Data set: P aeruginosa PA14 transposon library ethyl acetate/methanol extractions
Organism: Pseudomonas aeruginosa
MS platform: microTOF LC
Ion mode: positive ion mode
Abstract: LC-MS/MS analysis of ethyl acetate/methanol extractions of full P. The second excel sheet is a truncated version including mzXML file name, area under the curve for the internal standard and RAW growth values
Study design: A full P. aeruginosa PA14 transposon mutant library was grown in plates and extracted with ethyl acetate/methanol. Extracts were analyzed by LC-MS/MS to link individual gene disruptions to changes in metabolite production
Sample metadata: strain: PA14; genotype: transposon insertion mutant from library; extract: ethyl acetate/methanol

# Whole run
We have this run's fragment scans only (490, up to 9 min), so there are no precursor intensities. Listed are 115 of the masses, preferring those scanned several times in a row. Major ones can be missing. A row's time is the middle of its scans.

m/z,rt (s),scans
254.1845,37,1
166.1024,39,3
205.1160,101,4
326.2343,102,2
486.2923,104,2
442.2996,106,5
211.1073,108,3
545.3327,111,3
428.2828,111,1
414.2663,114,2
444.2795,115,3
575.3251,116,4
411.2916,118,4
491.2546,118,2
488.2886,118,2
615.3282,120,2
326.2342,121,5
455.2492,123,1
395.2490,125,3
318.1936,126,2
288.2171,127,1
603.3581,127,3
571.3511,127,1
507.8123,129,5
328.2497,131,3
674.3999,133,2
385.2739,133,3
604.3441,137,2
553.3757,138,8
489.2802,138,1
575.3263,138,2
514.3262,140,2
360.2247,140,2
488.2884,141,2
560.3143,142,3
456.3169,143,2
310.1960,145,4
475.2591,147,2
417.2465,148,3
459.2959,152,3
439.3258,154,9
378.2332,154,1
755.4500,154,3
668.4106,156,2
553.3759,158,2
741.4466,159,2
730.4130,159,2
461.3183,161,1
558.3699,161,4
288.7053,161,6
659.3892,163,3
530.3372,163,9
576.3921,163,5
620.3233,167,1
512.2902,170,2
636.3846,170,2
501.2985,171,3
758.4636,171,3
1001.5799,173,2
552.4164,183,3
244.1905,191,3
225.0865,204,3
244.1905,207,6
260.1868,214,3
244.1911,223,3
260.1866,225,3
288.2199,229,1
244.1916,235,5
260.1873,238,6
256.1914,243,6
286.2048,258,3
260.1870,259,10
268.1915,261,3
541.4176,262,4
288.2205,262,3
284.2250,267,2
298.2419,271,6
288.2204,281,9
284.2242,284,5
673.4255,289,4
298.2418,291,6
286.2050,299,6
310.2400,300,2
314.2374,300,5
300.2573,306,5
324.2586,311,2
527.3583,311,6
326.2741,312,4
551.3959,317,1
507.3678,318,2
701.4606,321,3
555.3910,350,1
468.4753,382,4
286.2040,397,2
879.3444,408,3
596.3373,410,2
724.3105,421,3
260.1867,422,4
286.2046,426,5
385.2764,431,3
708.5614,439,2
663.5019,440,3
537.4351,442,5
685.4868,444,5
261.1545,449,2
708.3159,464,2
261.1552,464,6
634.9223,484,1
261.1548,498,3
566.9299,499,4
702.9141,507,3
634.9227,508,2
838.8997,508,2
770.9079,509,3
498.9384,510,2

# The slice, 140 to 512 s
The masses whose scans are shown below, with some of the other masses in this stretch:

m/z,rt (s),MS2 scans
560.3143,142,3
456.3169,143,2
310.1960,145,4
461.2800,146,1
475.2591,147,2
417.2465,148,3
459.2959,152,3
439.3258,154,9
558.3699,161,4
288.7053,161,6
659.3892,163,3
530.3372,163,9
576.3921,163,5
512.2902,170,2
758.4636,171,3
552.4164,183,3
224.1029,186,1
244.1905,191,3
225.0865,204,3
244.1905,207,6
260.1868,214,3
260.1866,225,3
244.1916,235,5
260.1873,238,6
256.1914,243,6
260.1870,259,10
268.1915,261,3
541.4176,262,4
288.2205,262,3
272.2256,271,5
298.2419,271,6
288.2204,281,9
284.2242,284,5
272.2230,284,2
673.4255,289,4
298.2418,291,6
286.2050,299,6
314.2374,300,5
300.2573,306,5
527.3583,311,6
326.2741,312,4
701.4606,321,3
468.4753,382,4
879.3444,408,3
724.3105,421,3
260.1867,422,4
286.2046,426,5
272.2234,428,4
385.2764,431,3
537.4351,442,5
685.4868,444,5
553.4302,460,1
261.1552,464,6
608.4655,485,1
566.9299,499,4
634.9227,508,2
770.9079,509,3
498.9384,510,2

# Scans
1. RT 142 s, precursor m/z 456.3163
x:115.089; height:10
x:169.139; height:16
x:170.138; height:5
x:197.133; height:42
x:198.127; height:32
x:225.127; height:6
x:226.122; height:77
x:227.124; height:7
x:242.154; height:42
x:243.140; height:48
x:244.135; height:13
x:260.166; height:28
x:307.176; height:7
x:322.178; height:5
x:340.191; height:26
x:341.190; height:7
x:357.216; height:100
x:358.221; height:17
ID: Ion formula probably C22H42N5O5+. Another ion of the same compound would help confirm this. Confidence 0.81.
Fragment ions:
  197.133: C15H17+
  198.127: C14H16N+
  225.127: C16H17O+
  226.122: C15H16NO+
  242.154: C16H20NO+
  243.140: C16H19O2+
  244.135: C15H18NO2+
  340.191: C16H26N3O5+

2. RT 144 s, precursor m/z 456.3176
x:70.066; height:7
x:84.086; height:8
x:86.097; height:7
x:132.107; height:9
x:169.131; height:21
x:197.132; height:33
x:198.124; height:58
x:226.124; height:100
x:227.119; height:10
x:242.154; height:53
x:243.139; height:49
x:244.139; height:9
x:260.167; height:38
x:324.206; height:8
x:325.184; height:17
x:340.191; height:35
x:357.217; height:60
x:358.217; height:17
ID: Ion formula probably C22H42N5O5+. Another ion of the same compound would help confirm this. Confidence 0.85.
Fragment ions:
  70.066: C4H8N+
  86.097: C5H12N+
  197.132: C15H17+
  198.124: C9H16N3O2+
  226.124: C15H16NO+
  227.119: C14H15N2O+
  242.154: C16H20NO+
  243.139: C16H19O2+
  325.184: C15H25N4O4+

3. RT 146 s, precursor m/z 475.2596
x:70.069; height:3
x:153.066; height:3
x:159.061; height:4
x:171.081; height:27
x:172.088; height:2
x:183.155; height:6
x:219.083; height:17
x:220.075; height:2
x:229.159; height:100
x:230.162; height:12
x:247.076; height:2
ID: Ion formula probably C24H35N4O6+. A better scan would help confirm this. Confidence 0.72.
Ranked candidates for C24H34N4O6 [M+H]+:
  CC(C)C(N)C(=O)N1CCCC1C(=O)NC(Cc1ccc(O)cc1)C(=O)N1CCCC1C(=O)O (in silico) (12%)
  other (88%)
Fragment ions:
  171.081: C12H11O+
  219.083: C16H11O+
  229.159: C16H21O+

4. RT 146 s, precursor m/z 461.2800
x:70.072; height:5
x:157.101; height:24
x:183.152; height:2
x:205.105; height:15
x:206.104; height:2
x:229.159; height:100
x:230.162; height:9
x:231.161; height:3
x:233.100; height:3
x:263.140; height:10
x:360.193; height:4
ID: C22H38N4NaO5+; most likely C22H38N4O5 as [M+Na]+. No structure assigned. Another ion of the same compound would help confirm this. Confidence 0.78.
Fragment ions:
  229.159: C16H21O+

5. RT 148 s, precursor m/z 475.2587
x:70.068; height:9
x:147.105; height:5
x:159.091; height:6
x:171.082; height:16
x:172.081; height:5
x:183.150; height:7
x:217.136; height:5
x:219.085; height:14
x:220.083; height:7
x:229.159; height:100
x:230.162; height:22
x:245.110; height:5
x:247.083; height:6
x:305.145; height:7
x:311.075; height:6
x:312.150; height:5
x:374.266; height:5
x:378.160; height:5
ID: C24H35N4O6+; most likely C24H34N4O6 as [M+H]+. No structure assigned. A better scan would help confirm this. Confidence 0.73.
Ranked candidates for C24H34N4O6 [M+H]+:
  CC(C)C(N)C(=O)N1CCCC1C(=O)NC(Cc1ccc(O)cc1)C(=O)N1CCCC1C(=O)O (in silico) (14%)
  other (86%)
Fragment ions:
  159.091: C10H11N2+
  171.082: C12H11O+
  183.150: C10H19N2O+
  220.083: C8H14NO6+
  229.159: C16H21O+
  245.110: C17H13N2+
  247.083: C11H11N4O3+
  305.145: C11H21N4O6+
  312.150: C21H18N3+

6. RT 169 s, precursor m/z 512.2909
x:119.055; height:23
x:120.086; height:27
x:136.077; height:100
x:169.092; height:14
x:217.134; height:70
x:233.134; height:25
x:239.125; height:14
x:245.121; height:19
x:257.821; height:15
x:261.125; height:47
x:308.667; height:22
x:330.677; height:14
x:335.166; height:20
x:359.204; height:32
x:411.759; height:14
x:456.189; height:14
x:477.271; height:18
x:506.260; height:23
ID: Ion formula probably C27H38N5O5+. Another ion of the same compound would help confirm this. Confidence 0.59.
Fragment ions:
  136.077: C8H10NO+
  217.134: C13H17N2O+
  233.134: C18H17+
  239.125: C13H19O4+
  335.166: C22H23O3+

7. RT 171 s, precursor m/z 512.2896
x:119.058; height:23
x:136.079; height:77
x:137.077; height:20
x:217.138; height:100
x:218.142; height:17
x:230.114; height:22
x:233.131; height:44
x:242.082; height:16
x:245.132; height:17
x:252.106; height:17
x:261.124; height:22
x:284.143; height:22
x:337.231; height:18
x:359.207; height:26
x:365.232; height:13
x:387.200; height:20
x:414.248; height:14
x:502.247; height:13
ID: Ion formula probably C27H38N5O5+. Another ion of the same compound would help confirm this. Confidence 0.83.
Fragment ions:
  230.114: C9H16N3O4+
  242.082: C14H12NO3+
  245.132: C19H17+
  252.106: C10H14N5O3+
  261.124: C14H17N2O3+
  359.207: C19H27N4O3+
  387.200: C20H27N4O4+
  414.248: C22H32N5O3+ (loss of C5H6O2)

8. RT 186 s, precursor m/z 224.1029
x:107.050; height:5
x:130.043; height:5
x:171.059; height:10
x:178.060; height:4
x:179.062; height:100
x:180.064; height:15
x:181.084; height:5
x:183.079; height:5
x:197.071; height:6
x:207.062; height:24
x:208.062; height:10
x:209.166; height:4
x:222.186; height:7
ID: Ion formula probably C13H11N4+. What was isolated is the M+1 isotope of that ion. Confidence 0.80.

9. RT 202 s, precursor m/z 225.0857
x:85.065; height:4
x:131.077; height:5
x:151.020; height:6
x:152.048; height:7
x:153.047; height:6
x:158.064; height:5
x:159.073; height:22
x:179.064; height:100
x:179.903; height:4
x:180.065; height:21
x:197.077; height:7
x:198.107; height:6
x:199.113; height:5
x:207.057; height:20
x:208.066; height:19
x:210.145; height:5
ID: Ion formula probably C13H10N3O+. What was isolated is the M+1 isotope of that ion.

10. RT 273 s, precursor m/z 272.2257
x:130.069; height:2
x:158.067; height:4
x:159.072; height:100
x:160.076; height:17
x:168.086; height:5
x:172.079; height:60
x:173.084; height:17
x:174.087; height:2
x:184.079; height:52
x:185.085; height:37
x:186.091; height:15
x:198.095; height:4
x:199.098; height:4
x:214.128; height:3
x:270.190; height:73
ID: Ion formula probably C15H30NO3+. A better scan would help confirm this. Much of the strong signal is not assigned to this ion.

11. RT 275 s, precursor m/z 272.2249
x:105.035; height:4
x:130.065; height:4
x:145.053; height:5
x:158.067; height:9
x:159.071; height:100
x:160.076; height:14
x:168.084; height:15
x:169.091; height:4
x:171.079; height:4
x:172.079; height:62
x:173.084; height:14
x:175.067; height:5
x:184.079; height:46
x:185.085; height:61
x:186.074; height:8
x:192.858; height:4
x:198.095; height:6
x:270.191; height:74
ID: Ion formula probably C15H30NO3+. A better scan would help confirm this.

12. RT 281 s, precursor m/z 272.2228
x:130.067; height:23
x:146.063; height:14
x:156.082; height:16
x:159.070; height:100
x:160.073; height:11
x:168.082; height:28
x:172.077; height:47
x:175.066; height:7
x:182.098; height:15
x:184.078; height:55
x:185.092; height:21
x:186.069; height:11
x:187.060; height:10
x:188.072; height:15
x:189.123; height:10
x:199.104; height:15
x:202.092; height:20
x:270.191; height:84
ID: Ion formula probably C15H30NO3+. A better scan would help confirm this. Much of the strong signal is not assigned to this ion.

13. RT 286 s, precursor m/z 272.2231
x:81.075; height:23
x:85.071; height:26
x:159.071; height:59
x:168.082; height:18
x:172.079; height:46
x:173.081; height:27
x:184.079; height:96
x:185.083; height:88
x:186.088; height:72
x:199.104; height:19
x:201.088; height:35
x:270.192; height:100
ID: Ion formula probably C15H30NO3+. A better scan would help confirm this. Much of the strong signal is not assigned to this ion.

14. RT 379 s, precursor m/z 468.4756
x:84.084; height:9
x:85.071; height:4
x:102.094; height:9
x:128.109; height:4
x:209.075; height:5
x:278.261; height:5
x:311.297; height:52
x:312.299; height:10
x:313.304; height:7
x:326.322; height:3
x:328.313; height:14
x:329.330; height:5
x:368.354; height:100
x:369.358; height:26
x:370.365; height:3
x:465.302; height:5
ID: Ion formula probably C30H62NO2+. Confidence 0.67.
Fragment ions:
  311.297: C20H39O2+
  368.354: C23H46NO2+

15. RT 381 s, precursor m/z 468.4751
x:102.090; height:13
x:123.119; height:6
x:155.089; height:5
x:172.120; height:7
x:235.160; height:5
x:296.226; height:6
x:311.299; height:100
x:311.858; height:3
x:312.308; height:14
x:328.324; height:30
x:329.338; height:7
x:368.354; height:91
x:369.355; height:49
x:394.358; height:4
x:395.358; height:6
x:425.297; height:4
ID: Ion formula probably C30H62NO2+. Much of the strong signal is not assigned to this ion.

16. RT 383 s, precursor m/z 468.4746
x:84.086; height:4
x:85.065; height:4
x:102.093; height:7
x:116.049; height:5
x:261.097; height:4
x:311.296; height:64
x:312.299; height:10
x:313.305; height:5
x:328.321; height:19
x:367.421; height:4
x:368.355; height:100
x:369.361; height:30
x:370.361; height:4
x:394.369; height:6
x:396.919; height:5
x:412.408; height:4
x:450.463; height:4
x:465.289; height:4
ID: Ion formula probably C30H62NO2+. Confidence 0.67.
Fragment ions:
  311.296: C20H39O2+
  328.321: C20H42NO2+
  368.355: C23H46NO2+

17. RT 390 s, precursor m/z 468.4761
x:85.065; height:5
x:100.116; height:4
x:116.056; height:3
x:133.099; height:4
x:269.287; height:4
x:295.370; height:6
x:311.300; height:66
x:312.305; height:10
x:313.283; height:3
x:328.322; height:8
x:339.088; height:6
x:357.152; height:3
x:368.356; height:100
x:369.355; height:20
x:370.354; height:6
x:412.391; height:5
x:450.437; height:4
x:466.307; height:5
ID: Ion formula probably C30H62NO2+. Confidence 0.67.
Fragment ions:
  85.065: C5H9O+
  328.322: C20H42NO2+
  368.356: C23H46NO2+

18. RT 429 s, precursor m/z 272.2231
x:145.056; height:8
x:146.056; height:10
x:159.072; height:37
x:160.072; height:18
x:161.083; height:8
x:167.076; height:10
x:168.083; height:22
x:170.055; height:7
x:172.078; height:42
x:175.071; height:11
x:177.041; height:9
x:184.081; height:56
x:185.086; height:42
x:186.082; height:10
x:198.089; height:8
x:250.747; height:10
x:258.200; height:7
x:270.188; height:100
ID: Ion formula probably C15H30NO3+. A better scan would help confirm this. Much of the strong signal is not assigned to this ion.

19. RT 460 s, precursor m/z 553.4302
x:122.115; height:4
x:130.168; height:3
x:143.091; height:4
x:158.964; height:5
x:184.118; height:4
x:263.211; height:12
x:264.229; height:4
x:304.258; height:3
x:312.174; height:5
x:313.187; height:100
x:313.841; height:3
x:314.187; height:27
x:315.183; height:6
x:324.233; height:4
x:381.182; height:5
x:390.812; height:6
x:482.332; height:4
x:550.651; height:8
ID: Ion formula probably C34H58NaO4+. A better scan would help confirm this. Much of the strong signal is not assigned to this ion.

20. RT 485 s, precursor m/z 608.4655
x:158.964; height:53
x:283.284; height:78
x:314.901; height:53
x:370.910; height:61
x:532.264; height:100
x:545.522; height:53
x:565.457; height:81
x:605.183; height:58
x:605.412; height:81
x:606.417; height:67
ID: Ion formula probably C32H67NO7P+.

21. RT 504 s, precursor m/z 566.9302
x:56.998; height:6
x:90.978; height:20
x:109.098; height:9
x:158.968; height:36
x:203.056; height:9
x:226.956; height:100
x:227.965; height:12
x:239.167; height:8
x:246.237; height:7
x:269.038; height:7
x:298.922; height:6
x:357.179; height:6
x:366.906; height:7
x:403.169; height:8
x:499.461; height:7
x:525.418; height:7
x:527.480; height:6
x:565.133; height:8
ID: Likely inorganic or metal-containing ion. A better scan would help confirm this. Confidence 0.78.

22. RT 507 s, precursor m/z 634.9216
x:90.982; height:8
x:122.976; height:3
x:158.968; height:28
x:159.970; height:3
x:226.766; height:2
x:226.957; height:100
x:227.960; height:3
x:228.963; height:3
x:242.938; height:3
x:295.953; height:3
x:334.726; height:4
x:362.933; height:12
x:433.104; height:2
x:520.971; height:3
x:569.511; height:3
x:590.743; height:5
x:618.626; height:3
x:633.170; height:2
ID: Likely inorganic or metal-containing ion. Confidence 0.80.

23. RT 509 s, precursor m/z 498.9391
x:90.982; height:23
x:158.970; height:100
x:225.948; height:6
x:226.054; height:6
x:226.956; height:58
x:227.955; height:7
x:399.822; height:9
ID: Likely inorganic or metal-containing ion. Confidence 0.80.

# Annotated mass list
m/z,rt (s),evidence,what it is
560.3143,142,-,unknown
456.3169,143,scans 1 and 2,tentatively C22H42N5O5+
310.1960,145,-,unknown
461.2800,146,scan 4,probably C22H38N4O5 [M+Na]+
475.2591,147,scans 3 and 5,probably C24H34N4O6 [M+H]+
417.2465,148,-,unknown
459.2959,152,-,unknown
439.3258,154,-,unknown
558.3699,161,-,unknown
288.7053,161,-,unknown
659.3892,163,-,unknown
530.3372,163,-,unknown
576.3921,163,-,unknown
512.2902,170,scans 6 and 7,tentatively C27H38N5O5+
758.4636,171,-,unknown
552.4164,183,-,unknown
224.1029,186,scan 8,perhaps an isotope peak of C13H11N4+
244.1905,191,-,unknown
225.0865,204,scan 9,perhaps an isotope peak of C13H10N3O+
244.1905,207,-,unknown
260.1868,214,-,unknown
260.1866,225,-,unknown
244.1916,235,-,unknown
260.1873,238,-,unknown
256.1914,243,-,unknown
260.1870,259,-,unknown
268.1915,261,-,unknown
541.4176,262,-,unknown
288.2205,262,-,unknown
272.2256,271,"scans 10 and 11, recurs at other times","tentatively C15H30NO3+ (the spectrum may be mixed) (perhaps background, or a peak's tail)"
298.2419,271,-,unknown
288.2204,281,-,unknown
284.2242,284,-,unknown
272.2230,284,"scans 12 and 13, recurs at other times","tentatively C15H30NO3+ (the spectrum may be mixed) (perhaps background, or a peak's tail)"
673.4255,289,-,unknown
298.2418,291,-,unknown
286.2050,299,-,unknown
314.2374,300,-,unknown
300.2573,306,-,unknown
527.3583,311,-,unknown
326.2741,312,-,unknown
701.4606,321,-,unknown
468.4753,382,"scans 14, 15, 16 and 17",tentatively C30H62NO2+
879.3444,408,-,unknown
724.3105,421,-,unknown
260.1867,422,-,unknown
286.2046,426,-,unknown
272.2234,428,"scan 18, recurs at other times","tentatively C15H30NO3+ (the spectrum may be mixed) (perhaps background, or a peak's tail)"
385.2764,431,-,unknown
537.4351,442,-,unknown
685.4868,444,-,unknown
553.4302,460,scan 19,tentatively C34H58NaO4+ (the spectrum may be mixed)
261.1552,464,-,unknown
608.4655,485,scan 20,tentatively C32H67NO7P+
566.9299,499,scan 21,probably an inorganic or metal-containing ion
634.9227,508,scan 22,probably an inorganic or metal-containing ion
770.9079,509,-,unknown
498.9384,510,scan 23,probably an inorganic or metal-containing ion